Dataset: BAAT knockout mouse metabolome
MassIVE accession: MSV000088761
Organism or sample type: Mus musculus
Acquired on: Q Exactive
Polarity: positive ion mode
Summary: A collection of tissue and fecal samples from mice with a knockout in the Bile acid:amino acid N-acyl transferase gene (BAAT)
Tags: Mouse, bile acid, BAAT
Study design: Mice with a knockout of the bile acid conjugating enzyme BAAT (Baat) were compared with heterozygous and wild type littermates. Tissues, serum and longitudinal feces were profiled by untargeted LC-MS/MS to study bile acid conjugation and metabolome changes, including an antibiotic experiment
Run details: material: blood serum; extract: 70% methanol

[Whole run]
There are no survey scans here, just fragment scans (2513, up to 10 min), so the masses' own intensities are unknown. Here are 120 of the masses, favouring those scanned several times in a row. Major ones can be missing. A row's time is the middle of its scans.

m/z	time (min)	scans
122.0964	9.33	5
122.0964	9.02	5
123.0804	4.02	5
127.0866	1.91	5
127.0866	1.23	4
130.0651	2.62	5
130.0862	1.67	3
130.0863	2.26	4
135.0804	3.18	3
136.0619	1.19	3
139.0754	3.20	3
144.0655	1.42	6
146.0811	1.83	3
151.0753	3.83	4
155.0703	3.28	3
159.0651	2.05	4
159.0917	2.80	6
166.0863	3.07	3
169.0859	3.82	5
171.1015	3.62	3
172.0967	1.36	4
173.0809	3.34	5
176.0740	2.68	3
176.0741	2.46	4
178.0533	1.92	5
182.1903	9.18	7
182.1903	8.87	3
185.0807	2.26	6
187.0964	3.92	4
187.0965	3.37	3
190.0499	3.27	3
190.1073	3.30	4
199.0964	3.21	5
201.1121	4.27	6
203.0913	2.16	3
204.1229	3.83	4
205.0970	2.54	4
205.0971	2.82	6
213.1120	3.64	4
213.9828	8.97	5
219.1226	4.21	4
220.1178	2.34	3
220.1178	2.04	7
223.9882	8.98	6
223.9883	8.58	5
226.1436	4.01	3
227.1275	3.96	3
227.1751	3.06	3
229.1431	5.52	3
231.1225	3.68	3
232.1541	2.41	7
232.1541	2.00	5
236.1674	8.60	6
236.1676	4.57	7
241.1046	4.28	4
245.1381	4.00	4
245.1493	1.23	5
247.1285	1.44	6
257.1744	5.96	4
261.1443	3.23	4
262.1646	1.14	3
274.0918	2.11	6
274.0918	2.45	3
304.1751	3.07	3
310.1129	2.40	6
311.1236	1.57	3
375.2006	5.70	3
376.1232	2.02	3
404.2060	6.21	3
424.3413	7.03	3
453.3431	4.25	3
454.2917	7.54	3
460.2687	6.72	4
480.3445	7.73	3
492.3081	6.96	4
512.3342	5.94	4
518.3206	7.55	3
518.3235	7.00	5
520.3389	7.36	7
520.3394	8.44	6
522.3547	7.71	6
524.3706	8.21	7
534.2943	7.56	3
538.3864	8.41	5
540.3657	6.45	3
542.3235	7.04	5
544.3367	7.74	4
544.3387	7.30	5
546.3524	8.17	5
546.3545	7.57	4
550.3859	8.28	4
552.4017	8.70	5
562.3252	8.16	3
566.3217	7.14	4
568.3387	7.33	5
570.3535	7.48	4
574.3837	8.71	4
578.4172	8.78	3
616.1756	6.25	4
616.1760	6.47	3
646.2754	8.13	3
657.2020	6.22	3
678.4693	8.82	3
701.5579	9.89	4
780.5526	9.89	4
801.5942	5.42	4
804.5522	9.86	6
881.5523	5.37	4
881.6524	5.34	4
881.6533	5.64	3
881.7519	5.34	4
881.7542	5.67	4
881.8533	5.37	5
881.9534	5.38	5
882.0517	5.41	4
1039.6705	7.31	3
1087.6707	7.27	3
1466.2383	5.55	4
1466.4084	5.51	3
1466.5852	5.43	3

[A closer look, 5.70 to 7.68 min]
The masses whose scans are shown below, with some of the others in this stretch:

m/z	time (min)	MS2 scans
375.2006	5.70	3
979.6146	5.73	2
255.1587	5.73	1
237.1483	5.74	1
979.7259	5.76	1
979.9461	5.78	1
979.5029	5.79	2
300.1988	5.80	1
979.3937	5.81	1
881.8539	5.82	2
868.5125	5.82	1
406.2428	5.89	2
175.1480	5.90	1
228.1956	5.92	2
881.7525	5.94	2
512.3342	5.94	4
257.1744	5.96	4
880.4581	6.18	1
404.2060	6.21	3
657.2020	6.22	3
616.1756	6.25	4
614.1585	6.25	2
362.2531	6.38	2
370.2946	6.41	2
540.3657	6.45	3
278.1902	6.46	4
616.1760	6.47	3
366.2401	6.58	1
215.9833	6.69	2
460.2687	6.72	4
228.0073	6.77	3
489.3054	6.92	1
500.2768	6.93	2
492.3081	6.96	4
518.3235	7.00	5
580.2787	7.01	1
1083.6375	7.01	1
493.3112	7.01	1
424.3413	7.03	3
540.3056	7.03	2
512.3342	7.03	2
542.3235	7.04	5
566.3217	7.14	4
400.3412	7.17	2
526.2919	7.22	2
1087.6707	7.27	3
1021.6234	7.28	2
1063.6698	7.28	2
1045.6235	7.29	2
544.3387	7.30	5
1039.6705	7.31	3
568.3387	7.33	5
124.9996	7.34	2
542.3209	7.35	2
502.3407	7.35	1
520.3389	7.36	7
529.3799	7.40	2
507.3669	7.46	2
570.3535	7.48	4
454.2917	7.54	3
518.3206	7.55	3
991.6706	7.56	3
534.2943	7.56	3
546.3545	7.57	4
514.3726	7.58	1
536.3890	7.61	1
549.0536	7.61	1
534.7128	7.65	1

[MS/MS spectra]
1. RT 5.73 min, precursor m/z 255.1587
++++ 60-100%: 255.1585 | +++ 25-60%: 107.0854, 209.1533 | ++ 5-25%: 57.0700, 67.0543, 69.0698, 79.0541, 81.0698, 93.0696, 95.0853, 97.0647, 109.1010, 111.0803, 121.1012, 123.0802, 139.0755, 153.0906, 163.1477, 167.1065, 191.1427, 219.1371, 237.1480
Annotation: Ion C14H23O4+, likely [M+H]+ of C14H22O4; structure open.
Fragment ions: 57.0700: C4H9+; 67.0543: C5H7+; 69.0698: C5H9+; 79.0541: C6H7+; 81.0698: C6H9+; 93.0696: C7H9+; 95.0853: C7H11+; 97.0647: C6H9O+; 107.0854: C8H11+; 109.1010: C8H13+; 111.0803: C7H11O+; 121.1012: C9H13+; 123.0802: C8H11O+; 139.0755: C8H11O2+; 153.0906: C9H13O2+; 163.1477: C12H19+ (C2H4O4 lost); 167.1065: C10H15O2+ (C4H8O2 lost); 191.1427: C13H19O+ (CH2O2 + H2O lost); 209.1533: C13H21O2+ (CH2O2 lost); 219.1371: C14H19O2+ (2 H2O lost); 237.1480: C14H21O3+ (H2O lost); 255.1585: C14H23O4+ precursor

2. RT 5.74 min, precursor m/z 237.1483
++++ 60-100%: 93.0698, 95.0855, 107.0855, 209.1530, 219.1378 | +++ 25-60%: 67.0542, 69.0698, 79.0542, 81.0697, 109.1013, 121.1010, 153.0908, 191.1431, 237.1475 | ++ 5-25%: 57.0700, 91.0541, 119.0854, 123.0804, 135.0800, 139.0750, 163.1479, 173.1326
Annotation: Elutes with scan 1, and the two masses fit one molecule, C14H22O4, as [M+H]+ there and [M+H-H2O]+ here. So this ion is probably C14H21O3+.
Fragment ions: 57.0700: C4H9+; 67.0542: C5H7+; 69.0698: C5H9+; 79.0542: C6H7+; 81.0697: C6H9+; 91.0541: C7H7+; 93.0698: C7H9+; 95.0855: C7H11+; 107.0855: C8H11+; 109.1013: C8H13+; 119.0854: C9H11+; 121.1010: C9H13+; 123.0804: C8H11O+; 135.0800: C9H11O+; 139.0750: C8H11O2+ (C6H10O lost); 153.0908: C9H13O2+ (C5H8O lost); 163.1479: C12H19+ (C2H2O3 lost); 173.1326: C13H17+ (CH2O2 + H2O lost); 191.1431: C13H19O+ (CH2O2 lost); 209.1530: C13H21O2+ (CO lost); 219.1378: C14H19O2+ (H2O lost); 237.1475: C14H21O3+ precursor

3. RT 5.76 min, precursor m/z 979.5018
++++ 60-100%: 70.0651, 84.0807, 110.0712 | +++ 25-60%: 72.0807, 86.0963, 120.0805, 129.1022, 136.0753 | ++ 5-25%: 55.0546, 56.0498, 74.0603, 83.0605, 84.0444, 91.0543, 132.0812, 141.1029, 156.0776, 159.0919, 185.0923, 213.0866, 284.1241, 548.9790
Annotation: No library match. No confident formula. Fragments with one fitting formula: 159.0919 C10H11N2+, 136.0753 C8H10NO+, 129.1022 C6H13N2O+, 120.0805 C8H10N+, 110.0712 C5H8N3+, 91.0543 C7H7+, 86.0963 C5H12N+, 84.0807 C5H10N+, 84.0444 C4H6NO+, 83.0605 C4H7N2+, 74.0603 C3H8NO+, 72.0807 C4H10N+, 70.0651 C4H8N+, 56.0498 C3H6N+, 55.0546 C4H7+.

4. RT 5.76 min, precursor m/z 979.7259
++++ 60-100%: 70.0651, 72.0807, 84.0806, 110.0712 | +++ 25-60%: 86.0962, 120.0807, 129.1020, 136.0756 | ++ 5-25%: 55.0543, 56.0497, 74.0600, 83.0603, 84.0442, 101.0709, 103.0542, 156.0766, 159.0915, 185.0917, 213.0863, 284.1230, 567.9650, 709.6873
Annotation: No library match. No confident formula. Fragments with one fitting formula: 159.0915 C10H11N2+, 156.0766 C6H10N3O2+, 136.0756 C8H10NO+, 129.1020 C6H13N2O+, 120.0807 C8H10N+, 110.0712 C5H8N3+, 103.0542 C8H7+, 101.0709 C4H9N2O+, 86.0962 C5H12N+, 84.0806 C5H10N+, 84.0442 C4H6NO+, 83.0603 C4H7N2+, 74.0600 C3H8NO+, 72.0807 C4H10N+, 70.0651 C4H8N+, 56.0497 C3H6N+, 55.0543 C4H7+.

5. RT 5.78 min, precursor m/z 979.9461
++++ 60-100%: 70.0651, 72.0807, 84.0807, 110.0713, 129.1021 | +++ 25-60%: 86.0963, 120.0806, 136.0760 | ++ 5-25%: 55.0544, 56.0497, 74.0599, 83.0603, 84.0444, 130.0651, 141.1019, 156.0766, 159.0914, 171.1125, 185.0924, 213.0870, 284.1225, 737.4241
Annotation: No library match. No confident formula. Fragments with one fitting formula: 171.1125 C8H15N2O2+, 159.0914 C10H11N2+, 156.0766 C6H10N3O2+, 141.1019 C7H13N2O+, 136.0760 C8H10NO+, 130.0651 C9H8N+, 129.1021 C6H13N2O+, 120.0806 C8H10N+, 110.0713 C5H8N3+, 86.0963 C5H12N+, 84.0807 C5H10N+, 84.0444 C4H6NO+, 83.0603 C4H7N2+, 74.0599 C3H8NO+, 72.0807 C4H10N+, 70.0651 C4H8N+, 56.0497 C3H6N+, 55.0544 C4H7+.

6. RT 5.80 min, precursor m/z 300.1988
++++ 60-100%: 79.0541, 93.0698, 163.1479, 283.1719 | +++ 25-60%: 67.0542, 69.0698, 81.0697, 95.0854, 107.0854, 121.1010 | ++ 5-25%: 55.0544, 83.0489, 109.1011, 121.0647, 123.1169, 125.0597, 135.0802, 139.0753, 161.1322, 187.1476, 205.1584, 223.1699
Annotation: The ion is C16H30NO2S+.
Fragment ions: 55.0544: C4H7+; 67.0542: C5H7+; 69.0698: C5H9+; 79.0541: C6H7+; 81.0697: C6H9+; 83.0489: C5H7O+; 93.0698: C7H9+; 95.0854: C7H11+; 107.0854: C8H11+; 109.1011: C8H13+; 121.0647: C8H9O+; 121.1010: C9H13+; 123.1169: C9H15+; 125.0597: C7H9O2+; 135.0802: C9H11O+; 139.0753: C8H11O2+; 161.1322: C12H17+; 163.1479: C12H19+; 187.1476: C14H19+; 205.1584: C14H21O+; 223.1699: C14H23O2+ (C2H7NS lost); 283.1719: C16H27O2S+ (NH3 lost)

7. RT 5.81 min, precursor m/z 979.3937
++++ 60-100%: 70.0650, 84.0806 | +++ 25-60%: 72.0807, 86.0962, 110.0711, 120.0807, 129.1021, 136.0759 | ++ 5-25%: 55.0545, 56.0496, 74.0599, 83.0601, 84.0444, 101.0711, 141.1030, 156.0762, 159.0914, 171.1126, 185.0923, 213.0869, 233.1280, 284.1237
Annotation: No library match. No confident formula. Fragments with one fitting formula: 171.1126 C8H15N2O2+, 159.0914 C10H11N2+, 156.0762 C6H10N3O2+, 136.0759 C8H10NO+, 129.1021 C6H13N2O+, 120.0807 C8H10N+, 110.0711 C5H8N3+, 101.0711 C4H9N2O+, 86.0962 C5H12N+, 84.0806 C5H10N+, 84.0444 C4H6NO+, 83.0601 C4H7N2+, 74.0599 C3H8NO+, 72.0807 C4H10N+, 70.0650 C4H8N+, 56.0496 C3H6N+, 55.0545 C4H7+.

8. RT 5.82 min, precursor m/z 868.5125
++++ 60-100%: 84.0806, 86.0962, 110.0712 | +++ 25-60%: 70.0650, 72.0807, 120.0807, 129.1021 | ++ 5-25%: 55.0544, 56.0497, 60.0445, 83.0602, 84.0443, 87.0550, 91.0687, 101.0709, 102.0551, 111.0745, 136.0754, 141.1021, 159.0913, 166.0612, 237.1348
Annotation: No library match. No confident formula. Fragments with one fitting formula: 159.0913 C10H11N2+, 141.1021 C7H13N2O+, 136.0754 C8H10NO+, 129.1021 C6H13N2O+, 120.0807 C8H10N+, 110.0712 C5H8N3+, 102.0551 C4H8NO2+, 101.0709 C4H9N2O+, 87.0550 C3H7N2O+, 86.0962 C5H12N+, 84.0806 C5H10N+, 84.0443 C4H6NO+, 83.0602 C4H7N2+, 72.0807 C4H10N+, 70.0650 C4H8N+, 60.0445 C2H6NO+, 56.0497 C3H6N+, 55.0544 C4H7+.

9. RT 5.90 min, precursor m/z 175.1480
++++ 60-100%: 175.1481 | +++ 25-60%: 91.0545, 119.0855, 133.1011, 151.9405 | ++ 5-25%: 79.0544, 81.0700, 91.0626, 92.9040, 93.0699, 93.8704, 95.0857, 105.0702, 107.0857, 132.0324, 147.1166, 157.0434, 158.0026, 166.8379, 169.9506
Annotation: The ion is C13H19+.
Fragment ions: 79.0544: C6H7+ (C7H12 lost); 81.0700: C6H9+ (C7H10 lost); 91.0545: C7H7+ (C6H12 lost); 93.0699: C7H9+ (C6H10 lost); 95.0857: C7H11+ (C6H8 lost); 105.0702: C8H9+ (C5H10 lost); 107.0857: C8H11+ (C5H8 lost); 119.0855: C9H11+ (C4H8 lost); 133.1011: C10H13+ (C3H6 lost); 147.1166: C11H15+ (C2H4 lost); 175.1481: C13H19+ precursor

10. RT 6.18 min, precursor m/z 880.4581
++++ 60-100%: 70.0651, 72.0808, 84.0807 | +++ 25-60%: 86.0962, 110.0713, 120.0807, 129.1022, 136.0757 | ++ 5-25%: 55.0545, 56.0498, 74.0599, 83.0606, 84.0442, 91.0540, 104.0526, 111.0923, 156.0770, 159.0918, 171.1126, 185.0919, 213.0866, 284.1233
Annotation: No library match. No confident formula. Fragments with one fitting formula: 171.1126 C8H15N2O2+, 159.0918 C10H11N2+, 156.0770 C6H10N3O2+, 136.0757 C8H10NO+, 129.1022 C6H13N2O+, 120.0807 C8H10N+, 110.0713 C5H8N3+, 91.0540 C7H7+, 86.0962 C5H12N+, 84.0807 C5H10N+, 84.0442 C4H6NO+, 83.0606 C4H7N2+, 74.0599 C3H8NO+, 72.0808 C4H10N+, 70.0651 C4H8N+, 56.0498 C3H6N+, 55.0545 C4H7+.

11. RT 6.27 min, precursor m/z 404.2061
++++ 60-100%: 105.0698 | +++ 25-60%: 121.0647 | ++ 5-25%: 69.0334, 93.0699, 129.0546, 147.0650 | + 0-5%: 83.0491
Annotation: Ion C22H30NO6+, likely [M+NH4]+ of C22H26O6; structure open.
Structure candidates for C22H26O6 [M+NH4]+, most likely first: Cc1ccc(C2OC3COC(c4ccc(C)cc4)OC3C(C(O)CO)O2)cc1 (0.47); Cc1ccc(C2OCC(C(O)C(O)C3COC(c4ccc(C)cc4)O3)O2)cc1 (0.09); Cc1ccccc1C1OC2COC(c3ccccc3C)OC2C(C(O)CO)O1 (0.04); Cc1ccc(C2OCC(C3OC(c4ccc(C)cc4)OC3C(O)CO)O2)cc1 (0.03); not listed (0.37)
Fragment ions: 69.0334: C4H5O+; 83.0491: C5H7O+; 93.0699: C7H9+; 105.0698: C8H9+; 121.0647: C8H9O+; 129.0546: C6H9O3+; 147.0650: C6H11O4+

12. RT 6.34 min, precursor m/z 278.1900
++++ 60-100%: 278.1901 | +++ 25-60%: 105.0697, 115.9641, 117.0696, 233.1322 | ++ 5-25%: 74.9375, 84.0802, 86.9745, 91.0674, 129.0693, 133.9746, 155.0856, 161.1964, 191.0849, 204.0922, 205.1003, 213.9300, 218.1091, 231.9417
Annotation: The ion is C20H24N+.
Fragment ions: 84.0802: C5H10N+; 105.0697: C8H9+; 117.0696: C9H9+; 129.0693: C10H9+; 155.0856: C12H11+; 191.0849: C15H11+ (C5H13N lost); 204.0922: C16H12+•; 205.1003: C16H13+ (C4H11N lost); 218.1091: C17H14+•; 233.1322: C18H17+ (C2H7N lost); 278.1901: C20H24N+ precursor

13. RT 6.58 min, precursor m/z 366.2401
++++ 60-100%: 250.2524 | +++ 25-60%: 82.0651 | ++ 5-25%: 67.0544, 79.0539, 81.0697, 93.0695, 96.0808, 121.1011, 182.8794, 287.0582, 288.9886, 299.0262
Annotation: The ion is C17H37NO5P+.

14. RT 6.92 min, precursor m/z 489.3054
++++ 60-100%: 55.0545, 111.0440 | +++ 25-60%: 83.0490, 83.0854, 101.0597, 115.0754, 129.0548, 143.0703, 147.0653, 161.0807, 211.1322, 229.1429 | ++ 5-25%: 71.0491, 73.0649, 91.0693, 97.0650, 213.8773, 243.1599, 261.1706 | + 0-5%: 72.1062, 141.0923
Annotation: Tentative composition C25H45O9+.
Fragment ions: 55.0545: C4H7+; 71.0491: C4H7O+; 73.0649: C4H9O+; 83.0490: C5H7O+; 83.0854: C6H11+; 97.0650: C6H9O+; 101.0597: C5H9O2+; 111.0440: C6H7O2+; 115.0754: C6H11O2+; 129.0548: C6H9O3+; 143.0703: C7H11O3+; 147.0653: C6H11O4+; 161.0807: C7H13O4+; 211.1322: C12H19O3+; 229.1429: C12H21O4+

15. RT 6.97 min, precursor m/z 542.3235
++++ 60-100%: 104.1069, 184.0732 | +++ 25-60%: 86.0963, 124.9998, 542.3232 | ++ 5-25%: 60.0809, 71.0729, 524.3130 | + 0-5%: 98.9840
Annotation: lysophosphatidylcholine; LPC 20:5; C28H48NO7P; [M+H]+. The chain is known only by its carbons and double bonds.
Fragment ions: 60.0809: C3H10N+; 86.0963: C5H12N+; 98.9840: H4O4P+; 104.1069: C5H14NO+; 124.9998: C2H6O4P+; 184.0732: C5H15NO4P+; 524.3130: C28H47NO6P+ (H2O lost); 542.3232: C28H49NO7P+ precursor

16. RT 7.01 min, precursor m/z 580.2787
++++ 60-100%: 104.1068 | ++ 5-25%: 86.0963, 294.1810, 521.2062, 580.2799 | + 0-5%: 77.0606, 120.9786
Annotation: Elutes with scan 15, and together they fit one molecule, C28H48NO7P, as [M+H]+ there and [M+K]+ here. Tentatively the lipid LPC 20:5 (C28H48NO7P, [M+K]+).
Fragment ions: 77.0606: C3H9O2+; 86.0963: C5H12N+; 104.1068: C5H14NO+; 521.2062: C25H39KO7P+ (C3H9N lost); 580.2799: C28H48KNO7P+ precursor

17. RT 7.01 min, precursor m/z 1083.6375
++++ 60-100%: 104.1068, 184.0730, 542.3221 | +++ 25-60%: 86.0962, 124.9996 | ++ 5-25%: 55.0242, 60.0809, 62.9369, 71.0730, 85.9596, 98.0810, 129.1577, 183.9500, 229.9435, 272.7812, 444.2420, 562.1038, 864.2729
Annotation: Appears at about the same time as scan 15, and together they fit one molecule, C28H48NO7P, as [M+H]+ there and [2M+H]+ here. The ion is then C56H97N2O14P2+.
Fragment ions: 60.0809: C3H10N+; 86.0962: C5H12N+; 104.1068: C5H14NO+; 124.9996: C2H6O4P+; 184.0730: C5H15NO4P+

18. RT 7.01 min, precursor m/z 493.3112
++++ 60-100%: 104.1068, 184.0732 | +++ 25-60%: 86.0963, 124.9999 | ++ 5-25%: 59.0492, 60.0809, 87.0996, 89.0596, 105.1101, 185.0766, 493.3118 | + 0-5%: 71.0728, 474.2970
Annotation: Ion C24H47NO7P+, likely [M+H]+ of C24H46NO7P; structure open. Class: Glycerophospholipids. The selected precursor is its M+1 isotope peak.

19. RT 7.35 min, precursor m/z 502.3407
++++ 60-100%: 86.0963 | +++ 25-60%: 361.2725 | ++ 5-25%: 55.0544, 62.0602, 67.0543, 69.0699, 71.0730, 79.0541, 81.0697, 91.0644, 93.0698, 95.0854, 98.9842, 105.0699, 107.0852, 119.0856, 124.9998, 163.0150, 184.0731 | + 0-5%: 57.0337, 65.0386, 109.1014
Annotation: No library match. No confident formula. Fragments with one fitting formula: 119.0856 C9H11+, 107.0852 C8H11+, 105.0699 C8H9+, 95.0854 C7H11+, 93.0698 C7H9+, 86.0963 C5H12N+, 81.0697 C6H9+, 79.0541 C6H7+, 69.0699 C5H9+, 67.0543 C5H7+, 62.0602 C2H8NO+, 55.0544 C4H7+.

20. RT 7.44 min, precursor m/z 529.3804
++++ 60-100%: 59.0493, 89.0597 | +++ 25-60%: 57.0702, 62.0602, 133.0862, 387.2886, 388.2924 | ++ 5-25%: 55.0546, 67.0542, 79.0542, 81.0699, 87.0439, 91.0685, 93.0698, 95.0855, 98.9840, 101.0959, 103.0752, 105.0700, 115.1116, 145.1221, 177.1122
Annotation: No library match. No confident formula. Fragments with one fitting formula: 145.1221 C8H17O2+, 133.0862 C6H13O3+, 115.1116 C7H15O+, 105.0700 C8H9+, 103.0752 C5H11O2+, 101.0959 C6H13O+, 95.0855 C7H11+, 93.0698 C7H9+, 89.0597 C4H9O2+, 87.0439 C4H7O2+, 81.0699 C6H9+, 79.0542 C6H7+, 67.0542 C5H7+, 62.0602 C2H8NO+, 59.0493 C3H7O+, 57.0702 C4H9+, 55.0546 C4H7+.

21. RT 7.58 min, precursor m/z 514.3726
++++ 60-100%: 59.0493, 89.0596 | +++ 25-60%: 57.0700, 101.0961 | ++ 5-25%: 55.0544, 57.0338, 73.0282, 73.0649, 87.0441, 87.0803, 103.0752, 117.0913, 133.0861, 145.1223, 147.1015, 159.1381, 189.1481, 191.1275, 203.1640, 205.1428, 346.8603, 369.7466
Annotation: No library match. Candidate ion formulas, none certain: C28H52NO7+ 0.76. Assuming C28H52NO7+: fragments: 205.1428 C10H21O4+, 203.1640 C11H23O3+, 191.1275 C9H19O4+, 189.1481 C10H21O3+, 159.1381 C9H19O2+, 147.1015 C7H15O3+, 145.1223 C8H17O2+, 117.0913 C6H13O2+, 103.0752 C5H11O2+, 101.0961 C6H13O+, 87.0803 C5H11O+, 87.0441 C4H7O2+, 73.0649 C4H9O+, 73.0282 C3H5O2+, 59.0493 C3H7O+, 57.0700 C4H9+, 57.0338 C3H5O+, 55.0544 C4H7+.

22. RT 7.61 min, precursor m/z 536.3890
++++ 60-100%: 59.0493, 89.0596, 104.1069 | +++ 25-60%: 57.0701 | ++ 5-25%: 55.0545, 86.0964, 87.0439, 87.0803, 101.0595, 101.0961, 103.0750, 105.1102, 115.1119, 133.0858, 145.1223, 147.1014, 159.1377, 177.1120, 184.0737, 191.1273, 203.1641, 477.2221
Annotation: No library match. No confident formula. Fragments with one fitting formula: 159.1377 C9H19O2+, 147.1014 C7H15O3+, 145.1223 C8H17O2+, 133.0858 C6H13O3+, 115.1119 C7H15O+, 104.1069 C5H14NO+, 103.0750 C5H11O2+, 101.0961 C6H13O+, 101.0595 C5H9O2+, 89.0596 C4H9O2+, 87.0803 C5H11O+, 87.0439 C4H7O2+, 86.0964 C5H12N+, 59.0493 C3H7O+, 57.0701 C4H9+, 55.0545 C4H7+.

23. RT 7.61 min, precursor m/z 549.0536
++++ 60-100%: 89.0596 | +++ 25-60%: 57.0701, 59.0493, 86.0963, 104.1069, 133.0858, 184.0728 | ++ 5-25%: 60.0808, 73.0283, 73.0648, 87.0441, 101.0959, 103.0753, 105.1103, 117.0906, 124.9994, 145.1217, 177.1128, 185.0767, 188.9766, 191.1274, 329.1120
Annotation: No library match. No confident formula. Fragments with one fitting formula: 145.1217 C8H17O2+, 133.0858 C6H13O3+, 117.0906 C6H13O2+, 104.1069 C5H14NO+, 103.0753 C5H11O2+, 101.0959 C6H13O+, 89.0596 C4H9O2+, 87.0441 C4H7O2+, 86.0963 C5H12N+, 73.0648 C4H9O+, 73.0283 C3H5O2+, 60.0808 C3H10N+, 59.0493 C3H7O+, 57.0701 C4H9+.

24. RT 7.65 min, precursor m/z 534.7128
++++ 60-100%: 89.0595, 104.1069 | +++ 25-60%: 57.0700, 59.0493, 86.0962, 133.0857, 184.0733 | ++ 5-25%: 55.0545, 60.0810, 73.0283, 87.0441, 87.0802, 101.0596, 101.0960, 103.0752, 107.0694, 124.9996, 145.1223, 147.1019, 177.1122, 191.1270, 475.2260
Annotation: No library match. No confident formula. Fragments with one fitting formula: 147.1019 C7H15O3+, 145.1223 C8H17O2+, 133.0857 C6H13O3+, 104.1069 C5H14NO+, 103.0752 C5H11O2+, 101.0960 C6H13O+, 101.0596 C5H9O2+, 89.0595 C4H9O2+, 87.0802 C5H11O+, 87.0441 C4H7O2+, 86.0962 C5H12N+, 73.0283 C3H5O2+, 60.0810 C3H10N+, 59.0493 C3H7O+, 57.0700 C4H9+, 55.0545 C4H7+.

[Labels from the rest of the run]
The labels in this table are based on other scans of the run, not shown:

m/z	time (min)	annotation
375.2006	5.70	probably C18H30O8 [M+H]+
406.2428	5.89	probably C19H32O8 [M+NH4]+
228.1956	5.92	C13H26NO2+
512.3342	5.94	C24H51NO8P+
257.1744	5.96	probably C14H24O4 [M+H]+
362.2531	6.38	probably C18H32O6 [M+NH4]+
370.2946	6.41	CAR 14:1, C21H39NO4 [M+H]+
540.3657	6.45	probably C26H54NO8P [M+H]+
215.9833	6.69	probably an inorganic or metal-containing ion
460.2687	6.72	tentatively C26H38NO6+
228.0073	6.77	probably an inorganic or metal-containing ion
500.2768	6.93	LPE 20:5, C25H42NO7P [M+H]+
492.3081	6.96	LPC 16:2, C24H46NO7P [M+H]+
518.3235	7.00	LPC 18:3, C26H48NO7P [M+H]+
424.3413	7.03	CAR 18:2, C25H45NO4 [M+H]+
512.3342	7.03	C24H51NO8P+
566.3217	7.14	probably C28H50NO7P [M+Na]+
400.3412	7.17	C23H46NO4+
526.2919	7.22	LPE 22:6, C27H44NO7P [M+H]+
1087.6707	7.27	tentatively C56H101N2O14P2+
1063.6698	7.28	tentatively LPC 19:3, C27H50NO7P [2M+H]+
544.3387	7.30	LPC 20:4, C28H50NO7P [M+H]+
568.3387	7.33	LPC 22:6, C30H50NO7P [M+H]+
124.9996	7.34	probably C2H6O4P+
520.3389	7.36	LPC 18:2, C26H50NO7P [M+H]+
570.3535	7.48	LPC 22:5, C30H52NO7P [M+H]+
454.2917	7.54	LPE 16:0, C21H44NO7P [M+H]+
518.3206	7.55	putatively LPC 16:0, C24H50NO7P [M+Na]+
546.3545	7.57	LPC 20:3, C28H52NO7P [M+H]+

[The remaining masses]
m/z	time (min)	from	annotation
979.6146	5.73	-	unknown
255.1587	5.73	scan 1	probably C14H22O4 [M+H]+
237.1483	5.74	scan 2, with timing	probably [M+H-H2O]+ of the molecule that gives 255.1587 (C14H22O4)
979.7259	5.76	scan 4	unknown
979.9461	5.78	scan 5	unknown
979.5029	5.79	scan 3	unknown
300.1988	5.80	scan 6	C16H30NO2S+
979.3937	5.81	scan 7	unknown
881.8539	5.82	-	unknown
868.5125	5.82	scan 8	unknown
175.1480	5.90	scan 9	C13H19+
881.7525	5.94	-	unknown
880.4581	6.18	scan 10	unknown
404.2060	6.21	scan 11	probably C22H26O6 [M+NH4]+
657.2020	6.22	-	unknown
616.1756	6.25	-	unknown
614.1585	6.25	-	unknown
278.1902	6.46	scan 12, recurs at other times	C20H24N+ (perhaps background, or a peak's tail)
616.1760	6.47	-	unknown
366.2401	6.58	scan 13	probably C17H37NO5P+
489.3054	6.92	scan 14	tentatively C25H45O9+
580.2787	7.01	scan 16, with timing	probably [M+K]+ of the molecule that gives 542.3235 (LPC 20:5)
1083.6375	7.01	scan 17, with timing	probably [2M+H]+ of the molecule that gives 542.3235 (LPC 20:5)
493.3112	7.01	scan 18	perhaps an isotope peak of C24H47NO7P+
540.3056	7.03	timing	probably [M+Na]+ of the molecule that gives 518.3235 (LPC 18:3)
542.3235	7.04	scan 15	LPC 20:5, C28H48NO7P [M+H]+
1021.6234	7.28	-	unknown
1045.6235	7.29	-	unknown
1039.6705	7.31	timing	probably [2M+H]+ of the molecule that gives 520.3389 (LPC 18:2)
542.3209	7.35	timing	probably [M+Na]+ of the molecule that gives 520.3389 (LPC 18:2)
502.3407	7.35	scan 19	unknown
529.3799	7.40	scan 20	unknown
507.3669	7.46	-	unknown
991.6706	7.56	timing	probably [2M+H]+ of the molecule that gives 518.3206 (putatively LPC 16:0)
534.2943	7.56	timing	probably [M+K]+ of the molecule that gives 518.3206 (putatively LPC 16:0)
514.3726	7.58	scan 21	unknown
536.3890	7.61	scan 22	unknown
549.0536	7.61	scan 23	unknown
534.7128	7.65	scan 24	unknown

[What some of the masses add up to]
- At 5.73 min, 2 masses probably come from one molecule, C14H22O4: 255.1587 [M+H]+ and 237.1483 [M+H-H2O]+.
- At 7.00 min, 2 masses probably come from one molecule, LPC 18:3 (C26H48NO7P): 518.3235 [M+H]+ and 540.3056 [M+Na]+.
- At 7.04 min, 3 masses probably come from one molecule, LPC 20:5 (C28H48NO7P): 542.3235 [M+H]+, 580.2787 [M+K]+ and 1083.6375 [2M+H]+.
- At 7.36 min, 3 masses probably come from one molecule, LPC 18:2 (C26H50NO7P): 520.3389 [M+H]+, 542.3209 [M+Na]+ and 1039.6705 [2M+H]+.
- At 7.55 min, 3 masses probably come from one molecule, putatively LPC 16:0 (C24H50NO7P): 518.3206 [M+Na]+, 534.2943 [M+K]+ and 991.6706 [2M+H]+.